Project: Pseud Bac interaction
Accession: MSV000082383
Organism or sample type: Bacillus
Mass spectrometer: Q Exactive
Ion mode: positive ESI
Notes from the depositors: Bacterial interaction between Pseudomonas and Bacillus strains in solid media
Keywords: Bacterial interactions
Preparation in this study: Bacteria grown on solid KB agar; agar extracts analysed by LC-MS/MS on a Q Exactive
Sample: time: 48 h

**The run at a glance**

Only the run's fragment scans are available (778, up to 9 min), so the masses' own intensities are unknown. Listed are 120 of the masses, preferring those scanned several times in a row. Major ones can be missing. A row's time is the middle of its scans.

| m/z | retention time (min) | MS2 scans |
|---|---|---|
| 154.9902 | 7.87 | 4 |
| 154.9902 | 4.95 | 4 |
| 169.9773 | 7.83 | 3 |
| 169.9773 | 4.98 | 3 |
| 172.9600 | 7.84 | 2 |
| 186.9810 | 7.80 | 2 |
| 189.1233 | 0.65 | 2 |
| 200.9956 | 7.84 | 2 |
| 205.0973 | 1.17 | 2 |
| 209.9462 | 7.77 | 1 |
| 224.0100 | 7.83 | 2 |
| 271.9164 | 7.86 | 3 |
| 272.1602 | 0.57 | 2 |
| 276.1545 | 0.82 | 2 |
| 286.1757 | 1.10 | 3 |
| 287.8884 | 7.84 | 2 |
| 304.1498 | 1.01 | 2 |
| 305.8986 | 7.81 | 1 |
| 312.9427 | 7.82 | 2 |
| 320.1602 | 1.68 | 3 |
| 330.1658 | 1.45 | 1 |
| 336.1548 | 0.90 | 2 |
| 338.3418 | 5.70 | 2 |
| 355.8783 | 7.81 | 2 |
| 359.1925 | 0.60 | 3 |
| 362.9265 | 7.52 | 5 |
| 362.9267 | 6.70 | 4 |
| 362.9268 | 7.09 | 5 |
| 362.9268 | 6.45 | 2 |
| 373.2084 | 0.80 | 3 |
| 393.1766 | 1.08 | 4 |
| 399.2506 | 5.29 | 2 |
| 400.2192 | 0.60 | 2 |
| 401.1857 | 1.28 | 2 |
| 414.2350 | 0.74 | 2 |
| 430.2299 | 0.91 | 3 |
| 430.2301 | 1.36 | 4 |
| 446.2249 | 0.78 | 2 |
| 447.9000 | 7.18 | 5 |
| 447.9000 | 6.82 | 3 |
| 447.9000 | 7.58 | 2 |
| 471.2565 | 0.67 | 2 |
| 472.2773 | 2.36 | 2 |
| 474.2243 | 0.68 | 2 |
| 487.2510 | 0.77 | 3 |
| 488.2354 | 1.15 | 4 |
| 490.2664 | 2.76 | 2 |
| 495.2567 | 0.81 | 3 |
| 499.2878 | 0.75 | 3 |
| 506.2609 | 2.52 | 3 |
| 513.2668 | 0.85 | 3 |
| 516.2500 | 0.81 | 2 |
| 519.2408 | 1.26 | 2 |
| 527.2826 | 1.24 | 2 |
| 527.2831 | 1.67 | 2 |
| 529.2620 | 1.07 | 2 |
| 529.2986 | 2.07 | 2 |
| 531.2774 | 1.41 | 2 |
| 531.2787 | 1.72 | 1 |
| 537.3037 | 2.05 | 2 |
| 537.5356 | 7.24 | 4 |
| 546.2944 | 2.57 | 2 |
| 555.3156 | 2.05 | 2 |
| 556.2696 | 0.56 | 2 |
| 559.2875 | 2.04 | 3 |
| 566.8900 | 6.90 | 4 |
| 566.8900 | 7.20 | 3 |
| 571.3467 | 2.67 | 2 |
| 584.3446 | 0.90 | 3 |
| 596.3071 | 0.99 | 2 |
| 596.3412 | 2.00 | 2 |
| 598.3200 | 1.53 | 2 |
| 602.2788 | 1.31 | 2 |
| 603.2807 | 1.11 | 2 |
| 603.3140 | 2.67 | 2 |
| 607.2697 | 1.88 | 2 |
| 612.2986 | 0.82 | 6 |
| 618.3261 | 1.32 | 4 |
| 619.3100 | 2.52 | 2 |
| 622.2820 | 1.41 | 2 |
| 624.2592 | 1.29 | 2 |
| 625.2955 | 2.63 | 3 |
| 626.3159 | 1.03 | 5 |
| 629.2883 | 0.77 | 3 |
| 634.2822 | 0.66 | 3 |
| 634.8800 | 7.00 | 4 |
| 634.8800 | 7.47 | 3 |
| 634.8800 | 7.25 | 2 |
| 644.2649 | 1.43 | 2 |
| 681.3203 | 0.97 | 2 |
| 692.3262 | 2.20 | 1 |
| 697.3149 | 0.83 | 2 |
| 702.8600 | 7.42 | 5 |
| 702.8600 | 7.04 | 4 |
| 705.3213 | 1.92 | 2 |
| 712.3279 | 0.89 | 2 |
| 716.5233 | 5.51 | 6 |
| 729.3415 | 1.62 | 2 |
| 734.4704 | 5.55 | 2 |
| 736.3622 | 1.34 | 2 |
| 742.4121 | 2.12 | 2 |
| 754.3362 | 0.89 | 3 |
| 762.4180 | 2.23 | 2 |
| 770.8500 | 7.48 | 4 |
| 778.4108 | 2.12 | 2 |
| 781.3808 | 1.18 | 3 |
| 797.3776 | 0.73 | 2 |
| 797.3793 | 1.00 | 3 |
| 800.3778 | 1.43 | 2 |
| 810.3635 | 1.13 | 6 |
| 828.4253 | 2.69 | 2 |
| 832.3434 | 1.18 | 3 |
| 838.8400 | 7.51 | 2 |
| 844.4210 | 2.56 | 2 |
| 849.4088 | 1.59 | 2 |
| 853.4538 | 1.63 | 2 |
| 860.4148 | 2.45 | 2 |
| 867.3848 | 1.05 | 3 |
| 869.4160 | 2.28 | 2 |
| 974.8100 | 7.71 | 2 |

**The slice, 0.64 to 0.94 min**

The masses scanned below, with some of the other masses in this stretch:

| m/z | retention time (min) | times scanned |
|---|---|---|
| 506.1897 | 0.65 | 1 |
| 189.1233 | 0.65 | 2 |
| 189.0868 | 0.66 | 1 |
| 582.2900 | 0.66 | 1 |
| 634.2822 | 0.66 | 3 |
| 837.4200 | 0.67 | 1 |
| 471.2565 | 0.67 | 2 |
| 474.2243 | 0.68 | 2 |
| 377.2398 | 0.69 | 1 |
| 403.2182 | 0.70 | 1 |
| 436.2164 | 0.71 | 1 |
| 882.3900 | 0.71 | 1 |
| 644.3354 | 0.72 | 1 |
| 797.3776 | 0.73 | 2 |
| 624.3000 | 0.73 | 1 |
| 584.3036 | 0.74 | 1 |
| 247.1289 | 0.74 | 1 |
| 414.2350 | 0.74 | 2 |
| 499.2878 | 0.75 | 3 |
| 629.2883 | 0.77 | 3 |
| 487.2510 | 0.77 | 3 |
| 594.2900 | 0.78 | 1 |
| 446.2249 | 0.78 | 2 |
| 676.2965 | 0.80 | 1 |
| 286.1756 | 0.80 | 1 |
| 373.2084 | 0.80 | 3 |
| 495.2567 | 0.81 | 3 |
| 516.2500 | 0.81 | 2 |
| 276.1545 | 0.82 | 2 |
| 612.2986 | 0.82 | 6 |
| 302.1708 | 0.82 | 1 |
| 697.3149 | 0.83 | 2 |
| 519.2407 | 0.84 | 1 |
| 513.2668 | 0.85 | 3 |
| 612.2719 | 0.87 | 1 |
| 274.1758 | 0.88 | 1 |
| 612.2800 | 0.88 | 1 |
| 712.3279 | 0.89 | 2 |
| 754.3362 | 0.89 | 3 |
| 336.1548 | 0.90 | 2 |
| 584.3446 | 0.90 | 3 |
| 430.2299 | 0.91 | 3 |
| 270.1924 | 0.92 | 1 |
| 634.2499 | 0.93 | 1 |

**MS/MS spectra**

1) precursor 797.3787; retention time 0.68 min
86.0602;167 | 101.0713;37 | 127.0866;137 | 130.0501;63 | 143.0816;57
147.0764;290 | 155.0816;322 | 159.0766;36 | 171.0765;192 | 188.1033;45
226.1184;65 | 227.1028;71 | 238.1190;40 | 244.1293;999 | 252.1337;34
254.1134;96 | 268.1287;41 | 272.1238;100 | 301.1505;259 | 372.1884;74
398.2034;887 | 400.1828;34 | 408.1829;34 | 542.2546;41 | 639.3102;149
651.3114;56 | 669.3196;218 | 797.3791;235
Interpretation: Likely formula C33H52N10O13 ([M+H]+, ion C33H53N10O13+). Estimated probability 0.75.
Peak formulas, by exact mass: 86.0602 C4H8NO+; 130.0501 C5H8NO3+; 143.0816 C6H11N2O2+; 147.0764 C5H11N2O3+; 171.0765 C7H11N2O3+; 188.1033 C7H14N3O3+; 226.1184 C10H16N3O3+; 227.1028 C10H15N2O4+; 238.1190 C11H16N3O3+; 244.1293 C10H18N3O4+; 254.1134 C11H16N3O4+; 268.1287 C12H18N3O4+; 272.1238 C11H18N3O5+; 797.3791 precursor

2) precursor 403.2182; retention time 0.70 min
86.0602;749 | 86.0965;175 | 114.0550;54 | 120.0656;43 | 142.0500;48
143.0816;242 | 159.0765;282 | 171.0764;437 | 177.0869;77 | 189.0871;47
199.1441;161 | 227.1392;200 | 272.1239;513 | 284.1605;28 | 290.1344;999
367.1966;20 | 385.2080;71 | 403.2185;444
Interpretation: Likely formula C17H30N4O7 ([M+H]+, ion C17H31N4O7+). Estimated probability 1.00. Class: Carboxylic acids and derivatives.
Peak formulas, by exact mass: 86.0602 C4H8NO+; 86.0965 C5H12N+; 114.0550 C5H8NO2+; 120.0656 C4H10NO3+; 142.0500 C6H8NO3+; 143.0816 C6H11N2O2+; 159.0765 C6H11N2O3+; 171.0764 C7H11N2O3+; 177.0869 C6H13N2O4+; 189.0871 C7H13N2O4+; 199.1441 C10H19N2O2+; 227.1392 C11H19N2O3+; 272.1239 C11H18N3O5+; 290.1344 C11H20N3O6+; 385.2080 C17H29N4O6+; 403.2185 precursor

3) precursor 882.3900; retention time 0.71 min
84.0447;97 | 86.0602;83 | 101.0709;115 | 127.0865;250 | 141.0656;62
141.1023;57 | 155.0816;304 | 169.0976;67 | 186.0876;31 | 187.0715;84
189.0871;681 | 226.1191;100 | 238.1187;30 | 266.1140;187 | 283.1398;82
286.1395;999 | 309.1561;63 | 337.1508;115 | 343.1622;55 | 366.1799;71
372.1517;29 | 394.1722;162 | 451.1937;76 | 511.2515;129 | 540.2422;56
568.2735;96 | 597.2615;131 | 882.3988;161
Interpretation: Tentative composition C36H56N11O15+. Estimated probability 0.59.
Peak formulas, by exact mass: 84.0447 C4H6NO+; 86.0602 C4H8NO+; 101.0709 C4H9N2O+; 141.0656 C6H9N2O2+; 141.1023 C7H13N2O+; 169.0976 C8H13N2O2+; 187.0715 C7H11N2O4+; 189.0871 C7H13N2O4+; 226.1191 C10H16N3O3+; 286.1395 C12H20N3O5+; 882.3988 precursor

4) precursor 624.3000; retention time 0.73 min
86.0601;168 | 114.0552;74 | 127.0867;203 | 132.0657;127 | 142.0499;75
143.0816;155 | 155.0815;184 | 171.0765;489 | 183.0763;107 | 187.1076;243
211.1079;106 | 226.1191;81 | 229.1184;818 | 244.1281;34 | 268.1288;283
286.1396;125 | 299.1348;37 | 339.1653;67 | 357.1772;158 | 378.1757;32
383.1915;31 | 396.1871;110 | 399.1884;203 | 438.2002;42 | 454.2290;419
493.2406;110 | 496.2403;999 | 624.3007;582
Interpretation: Likely formula C27H41N7O10 ([M+H]+, ion C27H42N7O10+). Estimated probability 0.94.
Peak formulas, by exact mass: 86.0601 C4H8NO+; 114.0552 C5H8NO2+; 132.0657 C5H10NO3+; 142.0499 C6H8NO3+; 143.0816 C6H11N2O2+; 171.0765 C7H11N2O3+; 183.0763 C8H11N2O3+; 187.1076 C8H15N2O3+; 211.1079 C10H15N2O3+; 226.1191 C10H16N3O3+; 229.1184 C10H17N2O4+; 268.1288 C12H18N3O4+; 286.1396 C12H20N3O5+; 399.1884 C17H27N4O7+; 454.2290 C20H32N5O7+; 493.2406 C22H33N6O7+; 496.2403 C22H34N5O8+; 624.3007 precursor

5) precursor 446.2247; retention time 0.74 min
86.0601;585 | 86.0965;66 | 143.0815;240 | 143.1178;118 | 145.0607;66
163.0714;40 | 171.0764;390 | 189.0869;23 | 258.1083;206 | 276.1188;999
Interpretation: Likely formula C18H31N5O8 ([M+H]+, ion C18H32N5O8+). Estimated probability 0.99.
Peak formulas, by exact mass: 86.0601 C4H8NO+; 86.0965 C5H12N+; 143.0815 C6H11N2O2+; 143.1178 C7H15N2O+; 145.0607 C5H9N2O3+; 163.0714 C5H11N2O4+; 171.0764 C7H11N2O3+; 258.1083 C10H16N3O5+; 276.1188 C10H18N3O6+
Structure candidates for C18H31N5O8 [M+H]+, most likely first: CC(C)CC(NC(=O)CN)C(=O)N1CC(O)CC1C(=O)NCC(=O)NC(CO)C(=O)O (in silico): 7%; CCC(C)C(NC(=O)CN)C(=O)N1CC(O)CC1C(=O)NCC(=O)NC(CO)C(=O)O (in silico): 4%; not listed: 89%

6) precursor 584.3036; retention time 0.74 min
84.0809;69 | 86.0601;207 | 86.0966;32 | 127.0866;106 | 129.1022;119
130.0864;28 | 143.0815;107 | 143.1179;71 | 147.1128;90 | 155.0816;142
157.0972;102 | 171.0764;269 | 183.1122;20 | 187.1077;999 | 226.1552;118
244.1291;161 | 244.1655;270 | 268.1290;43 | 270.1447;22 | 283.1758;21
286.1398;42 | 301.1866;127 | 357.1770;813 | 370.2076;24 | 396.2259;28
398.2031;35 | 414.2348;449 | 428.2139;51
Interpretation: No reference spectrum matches. Tentative formulas, best first: C25H42N7O9+, score 0.16. Small ions: 171.0764 C7H11N2O3+, 157.0972 C7H13N2O2+, 147.1128 C6H15N2O2+, 143.1179 C7H15N2O+, 143.0815 C6H11N2O2+, 129.1022 C6H13N2O+, 86.0601 C4H8NO+, 84.0809 C5H10N+.

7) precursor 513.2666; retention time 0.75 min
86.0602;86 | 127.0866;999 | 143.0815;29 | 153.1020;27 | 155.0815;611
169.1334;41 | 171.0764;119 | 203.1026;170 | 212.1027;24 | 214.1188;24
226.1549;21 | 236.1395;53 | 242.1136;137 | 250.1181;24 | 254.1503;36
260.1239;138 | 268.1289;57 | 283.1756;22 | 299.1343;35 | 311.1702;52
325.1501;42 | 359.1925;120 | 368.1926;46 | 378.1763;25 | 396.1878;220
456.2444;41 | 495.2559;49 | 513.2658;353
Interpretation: Likely CC(C)C(NC(=O)C1CCCN1C(=O)CN)C(=O)NCC(=O)N1CCCC1C(=O)NC(CO)C(=O)O or a close isomer (C22H36N6O8, [M+H]+). Estimated probability 0.70.
Peak formulas, by exact mass: 86.0602 C4H8NO+; 169.1334 C9H17N2O+; 171.0764 C7H11N2O3+; 203.1026 C8H15N2O4+; 236.1395 C12H18N3O2+; 242.1136 C10H16N3O4+; 260.1239 C10H18N3O5+; 268.1289 C12H18N3O4+; 325.1501 C14H21N4O5+; 359.1925 C15H27N4O6+; 368.1926 C16H26N5O5+; 396.1878 C17H26N5O6+; 456.2444 C20H34N5O7+; 495.2559 C22H35N6O7+; 513.2658 precursor

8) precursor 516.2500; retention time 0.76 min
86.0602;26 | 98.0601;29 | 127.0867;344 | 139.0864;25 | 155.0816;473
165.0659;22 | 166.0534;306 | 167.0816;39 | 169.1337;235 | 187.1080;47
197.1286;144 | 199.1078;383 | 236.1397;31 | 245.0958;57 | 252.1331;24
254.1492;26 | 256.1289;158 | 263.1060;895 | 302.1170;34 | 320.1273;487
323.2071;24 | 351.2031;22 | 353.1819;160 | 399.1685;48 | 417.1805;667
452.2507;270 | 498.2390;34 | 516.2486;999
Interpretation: Likely formula C22H37N5O7S ([M+H]+, ion C22H38N5O7S+). Estimated probability 0.83.
Peak formulas, by exact mass: 166.0534 C5H12NO3S+; 167.0816 C8H11N2O2+; 169.1337 C9H17N2O+; 187.1080 C8H15N2O3+; 197.1286 C10H17N2O2+; 199.1078 C9H15N2O3+; 256.1289 C11H18N3O4+; 353.1819 C16H25N4O5+; 399.1685 C17H27N4O5S+; 417.1805 C17H29N4O6S+; 452.2507 C21H34N5O6+; 516.2486 precursor

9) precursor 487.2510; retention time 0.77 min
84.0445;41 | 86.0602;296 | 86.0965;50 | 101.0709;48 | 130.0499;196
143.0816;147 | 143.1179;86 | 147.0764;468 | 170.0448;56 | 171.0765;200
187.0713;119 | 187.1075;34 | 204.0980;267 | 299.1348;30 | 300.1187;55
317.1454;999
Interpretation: Likely formula C20H34N6O8 ([M+H]+, ion C20H35N6O8+). Estimated probability 0.85. Class: Carboxylic acids and derivatives. A better scan would help confirm this.
Peak formulas, by exact mass: 84.0445 C4H6NO+; 86.0602 C4H8NO+; 86.0965 C5H12N+; 101.0709 C4H9N2O+; 130.0499 C5H8NO3+; 143.0816 C6H11N2O2+; 143.1179 C7H15N2O+; 147.0764 C5H11N2O3+; 170.0448 C7H8NO4+; 171.0765 C7H11N2O3+; 187.0713 C7H11N2O4+; 204.0980 C7H14N3O4+; 300.1187 C12H18N3O6+; 317.1454 C12H21N4O6+

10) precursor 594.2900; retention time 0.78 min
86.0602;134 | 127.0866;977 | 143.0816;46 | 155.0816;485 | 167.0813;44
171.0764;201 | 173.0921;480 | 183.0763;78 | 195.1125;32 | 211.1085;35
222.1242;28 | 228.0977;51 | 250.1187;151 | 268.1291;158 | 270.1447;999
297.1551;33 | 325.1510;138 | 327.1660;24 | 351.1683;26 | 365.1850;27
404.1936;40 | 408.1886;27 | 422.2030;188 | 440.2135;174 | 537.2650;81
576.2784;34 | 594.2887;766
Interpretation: Tentatively NCC(=O)N1CCCC1C(=O)N1CC(O)CC1C(=O)NCC(=O)N1CCCC1C(=O)N1CC(O)CC1C(=O)NCC=O or a related isomer (C26H39N7O9, [M+H]+). Estimated probability 0.51.
Peak formulas, by exact mass: 86.0602 C4H8NO+; 143.0816 C6H11N2O2+; 167.0813 C8H11N2O2+; 171.0764 C7H11N2O3+; 173.0921 C7H13N2O3+; 183.0763 C8H11N2O3+; 228.0977 C9H14N3O4+; 250.1187 C12H16N3O3+; 268.1291 C12H18N3O4+; 270.1447 C12H20N3O4+; 422.2030 C19H28N5O6+; 440.2135 C19H30N5O7+; 537.2650 C24H37N6O8+; 594.2887 precursor

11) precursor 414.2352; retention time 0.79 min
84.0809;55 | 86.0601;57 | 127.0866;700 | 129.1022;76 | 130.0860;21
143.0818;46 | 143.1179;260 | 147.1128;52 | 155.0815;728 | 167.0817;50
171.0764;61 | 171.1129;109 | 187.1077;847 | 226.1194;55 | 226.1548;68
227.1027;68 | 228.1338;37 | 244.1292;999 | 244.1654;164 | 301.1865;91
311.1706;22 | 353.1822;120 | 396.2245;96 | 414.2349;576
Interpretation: Likely CC(N)C(=O)NC(C(=O)NCC(=O)N1CCCC1C(=O)NC(C)C(=O)O)C(C)C or a close isomer (C18H31N5O6, [M+H]+). Estimated probability 0.72.
Peak formulas, by exact mass: 84.0809 C5H10N+; 86.0601 C4H8NO+; 129.1022 C6H13N2O+; 143.0818 C6H11N2O2+; 143.1179 C7H15N2O+; 147.1128 C6H15N2O2+; 167.0817 C8H11N2O2+; 171.0764 C7H11N2O3+; 171.1129 C8H15N2O2+; 187.1077 C8H15N2O3+; 226.1194 C10H16N3O3+; 226.1548 C11H20N3O2+; 227.1027 C10H15N2O4+; 244.1292 C10H18N3O4+; 244.1654 C11H22N3O3+; 301.1865 C13H25N4O4+; 353.1822 C16H25N4O5+; 396.2245 C18H30N5O5+; 414.2349 precursor

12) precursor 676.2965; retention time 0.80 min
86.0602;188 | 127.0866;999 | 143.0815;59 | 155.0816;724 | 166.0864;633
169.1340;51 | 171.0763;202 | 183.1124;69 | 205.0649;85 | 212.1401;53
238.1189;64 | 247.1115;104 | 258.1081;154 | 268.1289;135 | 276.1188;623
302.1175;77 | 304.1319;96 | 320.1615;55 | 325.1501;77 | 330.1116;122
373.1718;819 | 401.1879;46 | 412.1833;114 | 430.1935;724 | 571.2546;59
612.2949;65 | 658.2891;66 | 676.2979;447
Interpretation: Likely formula C27H45N7O11S ([M+H]+, ion C27H46N7O11S+). Estimated probability 0.94. Class: Polypeptides.
Peak formulas, by exact mass: 86.0602 C4H8NO+; 143.0815 C6H11N2O2+; 169.1340 C9H17N2O+; 171.0763 C7H11N2O3+; 183.1124 C9H15N2O2+; 212.1401 C10H18N3O2+; 238.1189 C11H16N3O3+; 258.1081 C10H16N3O5+; 268.1289 C12H18N3O4+; 276.1188 C10H18N3O6+; 430.1935 C17H28N5O8+; 571.2546 C24H39N6O8S+; 658.2891 C27H44N7O10S+; 676.2979 precursor

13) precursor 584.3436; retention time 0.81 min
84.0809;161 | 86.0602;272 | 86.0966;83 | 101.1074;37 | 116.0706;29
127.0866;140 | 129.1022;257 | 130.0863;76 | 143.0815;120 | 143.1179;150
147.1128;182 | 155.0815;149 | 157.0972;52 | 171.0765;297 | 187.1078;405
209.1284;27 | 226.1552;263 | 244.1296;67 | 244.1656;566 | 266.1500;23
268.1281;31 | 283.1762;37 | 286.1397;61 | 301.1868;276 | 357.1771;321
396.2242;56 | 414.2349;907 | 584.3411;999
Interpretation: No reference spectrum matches. No confident formula. Small ions: 171.0765 C7H11N2O3+, 157.0972 C7H13N2O2+, 147.1128 C6H15N2O2+, 143.1179 C7H15N2O+, 143.0815 C6H11N2O2+, 130.0863 C6H12NO2+, 129.1022 C6H13N2O+, 86.0966 C5H12N+, 86.0602 C4H8NO+, 84.0809 C5H10N+. Possible markers: 84.0809 (lysine or pipecolate immonium).

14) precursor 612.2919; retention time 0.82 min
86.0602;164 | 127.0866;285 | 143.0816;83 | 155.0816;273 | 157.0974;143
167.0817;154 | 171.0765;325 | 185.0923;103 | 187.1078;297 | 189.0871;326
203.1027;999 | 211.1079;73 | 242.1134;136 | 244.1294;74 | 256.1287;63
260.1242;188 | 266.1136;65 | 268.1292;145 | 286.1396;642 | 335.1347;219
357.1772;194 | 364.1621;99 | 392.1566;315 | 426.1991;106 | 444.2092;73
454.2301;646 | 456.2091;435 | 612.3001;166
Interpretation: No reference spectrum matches. Tentative formulas, best first: C32H42N3O9+, score 0.10. Small ions: 171.0765 C7H11N2O3+, 167.0817 C8H11N2O2+, 157.0974 C7H13N2O2+, 143.0816 C6H11N2O2+, 86.0602 C4H8NO+.

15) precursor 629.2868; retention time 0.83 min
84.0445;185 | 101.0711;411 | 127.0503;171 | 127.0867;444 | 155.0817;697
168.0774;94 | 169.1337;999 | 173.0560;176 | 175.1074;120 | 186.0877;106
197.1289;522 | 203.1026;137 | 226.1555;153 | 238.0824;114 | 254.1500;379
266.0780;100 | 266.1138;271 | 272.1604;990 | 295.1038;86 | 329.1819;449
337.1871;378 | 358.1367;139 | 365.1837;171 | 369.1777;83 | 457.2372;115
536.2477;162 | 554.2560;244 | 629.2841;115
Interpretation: Likely formula C25H40N8O11 ([M+H]+, ion C25H41N8O11+). Estimated probability 0.82.
Peak formulas, by exact mass: 84.0445 C4H6NO+; 101.0711 C4H9N2O+; 127.0503 C5H7N2O2+; 168.0774 C7H10N3O2+; 169.1337 C9H17N2O+; 173.0560 C6H9N2O4+; 175.1074 C7H15N2O3+; 186.0877 C7H12N3O3+; 197.1289 C10H17N2O2+; 203.1026 C8H15N2O4+; 226.1555 C11H20N3O2+; 238.0824 C10H12N3O4+; 254.1500 C12H20N3O3+; 272.1604 C12H22N3O4+; 358.1367 C13H20N5O7+; 369.1777 C16H25N4O6+; 457.2372 C14H33N8O9+; 536.2477 C23H34N7O8+; 554.2560 C23H36N7O9+; 629.2841 precursor
Structure candidates for C25H40N8O11 [M+H]+, most likely first: CC(C)C(NC(=O)C1CCCN1C(=O)CNC(=O)C(CCC(N)=O)NC(=O)C(CC(=O)O)NC(=O)CN)C(=O)NCC(=O)O (in silico): 17%; not listed: 83%

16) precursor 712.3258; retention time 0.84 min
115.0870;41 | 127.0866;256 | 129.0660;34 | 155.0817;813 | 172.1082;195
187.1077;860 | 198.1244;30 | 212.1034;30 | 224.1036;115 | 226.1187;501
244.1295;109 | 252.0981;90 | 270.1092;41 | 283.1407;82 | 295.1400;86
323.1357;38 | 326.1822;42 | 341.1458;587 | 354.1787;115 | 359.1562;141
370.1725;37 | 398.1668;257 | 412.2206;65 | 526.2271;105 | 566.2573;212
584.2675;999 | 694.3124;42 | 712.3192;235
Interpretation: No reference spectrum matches. Tentative formulas, best first: C38H43FN7O6+, score 0.71; C28H50N5O16+, score 0.21. If right, neutral C38H42FN7O6, [M+H]+. Under C38H43FN7O6+: assigned ions: 694.3124 C38H41FN7O5+, 412.2206 C18H30N5O6+, 226.1187 C10H16N3O3+, 187.1077 C8H15N2O3+, 172.1082 C7H14N3O2+, 115.0870 C5H11N2O+.

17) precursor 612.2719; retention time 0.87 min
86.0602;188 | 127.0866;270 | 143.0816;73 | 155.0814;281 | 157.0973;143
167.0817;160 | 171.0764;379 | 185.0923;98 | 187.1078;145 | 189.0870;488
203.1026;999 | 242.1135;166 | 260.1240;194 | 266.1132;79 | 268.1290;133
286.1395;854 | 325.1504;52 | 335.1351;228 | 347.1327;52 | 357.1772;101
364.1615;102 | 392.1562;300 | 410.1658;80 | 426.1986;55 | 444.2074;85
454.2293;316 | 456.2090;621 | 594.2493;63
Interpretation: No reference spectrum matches. Tentative formulas, best first: C23H42N5O14+, score 0.24. Small ions: 171.0764 C7H11N2O3+, 167.0817 C8H11N2O2+, 157.0973 C7H13N2O2+, 143.0816 C6H11N2O2+, 86.0602 C4H8NO+.

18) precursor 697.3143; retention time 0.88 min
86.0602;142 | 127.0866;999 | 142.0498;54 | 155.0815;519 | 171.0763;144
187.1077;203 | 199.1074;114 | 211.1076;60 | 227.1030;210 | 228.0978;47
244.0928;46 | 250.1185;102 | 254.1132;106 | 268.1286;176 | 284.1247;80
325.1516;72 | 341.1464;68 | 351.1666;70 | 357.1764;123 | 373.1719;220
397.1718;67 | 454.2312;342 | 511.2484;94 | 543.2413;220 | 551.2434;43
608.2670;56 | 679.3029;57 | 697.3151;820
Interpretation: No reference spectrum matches. Tentative formulas, best first: C28H49N4O16+, score 0.13. Small ions: 171.0763 C7H11N2O3+, 142.0498 C6H8NO3+, 86.0602 C4H8NO+.

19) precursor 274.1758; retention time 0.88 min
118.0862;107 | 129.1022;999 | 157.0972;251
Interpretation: Tentatively Gly-Val-Val, CC(C)C(NC(=O)C(NC(=O)CN)C(C)C)C(=O)O or a related isomer (C12H23N3O4, [M+H]+). Estimated probability 0.63.
Peak formulas, by exact mass: 118.0862 C5H12NO2+; 129.1022 C6H13N2O+; 157.0972 C7H13N2O2+

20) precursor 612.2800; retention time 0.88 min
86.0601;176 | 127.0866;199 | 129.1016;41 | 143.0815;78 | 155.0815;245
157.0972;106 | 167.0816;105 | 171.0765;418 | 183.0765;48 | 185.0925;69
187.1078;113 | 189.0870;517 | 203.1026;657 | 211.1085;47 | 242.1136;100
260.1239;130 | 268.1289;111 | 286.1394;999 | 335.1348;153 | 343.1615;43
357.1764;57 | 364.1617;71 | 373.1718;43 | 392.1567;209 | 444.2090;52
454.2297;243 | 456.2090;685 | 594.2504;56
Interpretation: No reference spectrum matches. No confident formula. Small ions: 171.0765 C7H11N2O3+, 167.0816 C8H11N2O2+, 157.0972 C7H13N2O2+, 143.0815 C6H11N2O2+, 86.0601 C4H8NO+.

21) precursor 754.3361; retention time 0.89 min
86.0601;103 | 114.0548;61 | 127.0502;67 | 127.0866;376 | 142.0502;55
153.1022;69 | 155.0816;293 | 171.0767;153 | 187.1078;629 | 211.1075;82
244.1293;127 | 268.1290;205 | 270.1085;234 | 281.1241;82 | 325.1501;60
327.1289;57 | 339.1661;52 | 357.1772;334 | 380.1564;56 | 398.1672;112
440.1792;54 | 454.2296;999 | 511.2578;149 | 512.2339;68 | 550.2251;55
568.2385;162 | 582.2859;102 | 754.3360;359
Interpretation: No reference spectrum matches. Tentative formulas, best first: C39H52N3O10S+, score 0.14; C30H52N5O17+, score 0.11. Small ions: 171.0767 C7H11N2O3+, 153.1022 C8H13N2O+, 142.0502 C6H8NO3+, 127.0502 C5H7N2O2+, 114.0548 C5H8NO2+, 86.0601 C4H8NO+.

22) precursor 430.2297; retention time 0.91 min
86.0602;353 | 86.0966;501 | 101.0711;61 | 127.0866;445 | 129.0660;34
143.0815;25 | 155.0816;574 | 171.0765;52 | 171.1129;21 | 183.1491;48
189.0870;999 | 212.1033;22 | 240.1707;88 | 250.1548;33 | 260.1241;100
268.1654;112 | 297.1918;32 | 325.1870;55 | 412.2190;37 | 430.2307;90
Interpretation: Likely formula C18H31N5O7 ([M+H]+, ion C18H32N5O7+). Estimated probability 0.76.
Peak formulas, by exact mass: 86.0602 C4H8NO+; 86.0966 C5H12N+; 101.0711 C4H9N2O+; 171.0765 C7H11N2O3+; 183.1491 C10H19N2O+; 189.0870 C7H13N2O4+; 240.1707 C12H22N3O2+; 260.1241 C10H18N3O5+; 268.1654 C13H22N3O3+; 325.1870 C15H25N4O4+; 430.2307 precursor
Structure candidates for C18H31N5O7 [M+H]+, most likely first: CC(C)CC(NC(=O)C1CCCN1C(=O)CN)C(=O)NCC(=O)NC(CO)C(=O)O: 7%; CCC(C)C(NC(=O)C1CCCN1C(=O)CN)C(=O)NCC(=O)NC(CO)C(=O)O: 4%; not listed: 89%

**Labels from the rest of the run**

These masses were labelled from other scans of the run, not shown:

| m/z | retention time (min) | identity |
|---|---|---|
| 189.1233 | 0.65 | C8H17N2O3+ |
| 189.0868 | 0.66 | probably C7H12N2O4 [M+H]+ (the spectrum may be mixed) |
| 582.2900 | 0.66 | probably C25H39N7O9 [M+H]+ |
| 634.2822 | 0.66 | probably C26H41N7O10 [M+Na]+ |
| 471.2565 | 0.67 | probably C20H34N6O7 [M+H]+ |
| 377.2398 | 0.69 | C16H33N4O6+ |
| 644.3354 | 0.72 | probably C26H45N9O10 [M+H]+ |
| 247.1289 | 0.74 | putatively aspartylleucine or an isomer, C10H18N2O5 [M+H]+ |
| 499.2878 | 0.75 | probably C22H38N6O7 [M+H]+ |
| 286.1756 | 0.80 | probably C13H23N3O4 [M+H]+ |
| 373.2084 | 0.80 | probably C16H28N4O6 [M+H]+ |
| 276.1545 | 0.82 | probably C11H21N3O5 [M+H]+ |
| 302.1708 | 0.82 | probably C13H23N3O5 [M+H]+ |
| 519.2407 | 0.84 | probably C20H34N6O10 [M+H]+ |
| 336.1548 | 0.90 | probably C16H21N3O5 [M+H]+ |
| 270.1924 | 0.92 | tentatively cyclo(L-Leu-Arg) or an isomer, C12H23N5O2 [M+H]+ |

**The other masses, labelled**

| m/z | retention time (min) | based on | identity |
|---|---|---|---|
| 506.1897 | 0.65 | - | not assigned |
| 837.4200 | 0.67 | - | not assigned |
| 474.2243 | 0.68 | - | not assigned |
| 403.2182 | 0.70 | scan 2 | probably C17H30N4O7 [M+H]+ |
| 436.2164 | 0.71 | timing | probably [M+Na]+ of the molecule that gives 414.2350 (C18H31N5O6) |
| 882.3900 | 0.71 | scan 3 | tentatively C36H56N11O15+ |
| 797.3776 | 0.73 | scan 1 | probably C33H52N10O13 [M+H]+ |
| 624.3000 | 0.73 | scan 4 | probably C27H41N7O10 [M+H]+ |
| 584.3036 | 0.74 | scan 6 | not assigned |
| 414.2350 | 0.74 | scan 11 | likely CC(N)C(=O)NC(C(=O)NCC(=O)N1CCCC1C(=O)NC(C)C(=O)O)C(C)C or an isomer, C18H31N5O6 [M+H]+ |
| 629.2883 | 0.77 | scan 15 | probably C25H40N8O11 [M+H]+ |
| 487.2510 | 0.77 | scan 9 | probably C20H34N6O8 [M+H]+ |
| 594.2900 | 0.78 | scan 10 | tentatively NCC(=O)N1CCCC1C(=O)N1CC(O)CC1C(=O)NCC(=O)N1CCCC1C(=O)N1CC(O)CC1C(=O)NCC=O or an isomer, C26H39N7O9 [M+H]+ |
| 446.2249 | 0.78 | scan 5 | probably C18H31N5O8 [M+H]+ |
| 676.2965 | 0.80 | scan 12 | probably C27H45N7O11S [M+H]+ |
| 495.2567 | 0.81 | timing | probably [M+H-H2O]+ of the molecule that gives 513.2668 (C22H36N6O8) |
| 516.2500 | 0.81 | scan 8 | probably C22H37N5O7S [M+H]+ |
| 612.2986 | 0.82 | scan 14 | not assigned |
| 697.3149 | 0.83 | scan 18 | not assigned |
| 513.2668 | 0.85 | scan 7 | likely CC(C)C(NC(=O)C1CCCN1C(=O)CN)C(=O)NCC(=O)N1CCCC1C(=O)NC(CO)C(=O)O or an isomer, C22H36N6O8 [M+H]+ |
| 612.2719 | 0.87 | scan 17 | not assigned |
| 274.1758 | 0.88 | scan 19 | tentatively Gly-Val-Val or an isomer, C12H23N3O4 [M+H]+ |
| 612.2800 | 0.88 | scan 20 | not assigned |
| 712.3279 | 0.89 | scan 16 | not assigned |
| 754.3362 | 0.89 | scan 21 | not assigned |
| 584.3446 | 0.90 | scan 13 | not assigned |
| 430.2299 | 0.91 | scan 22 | probably C18H31N5O7 [M+H]+ |
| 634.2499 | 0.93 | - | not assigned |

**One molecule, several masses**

- At 0.74 min, 2 masses probably come from one molecule, likely CC(N)C(=O)NC(C(=O)NCC(=O)N1CCCC1C(=O)NC(C)C(=O)O)C(C)C or an isomer (C18H31N5O6): 414.2350 [M+H]+ and 436.2164 [M+Na]+.
- At 0.85 min, 2 masses probably come from one molecule, likely CC(C)C(NC(=O)C1CCCN1C(=O)CN)C(=O)NCC(=O)N1CCCC1C(=O)NC(CO)C(=O)O or an isomer (C22H36N6O8): 513.2668 [M+H]+ and 495.2567 [M+H-H2O]+.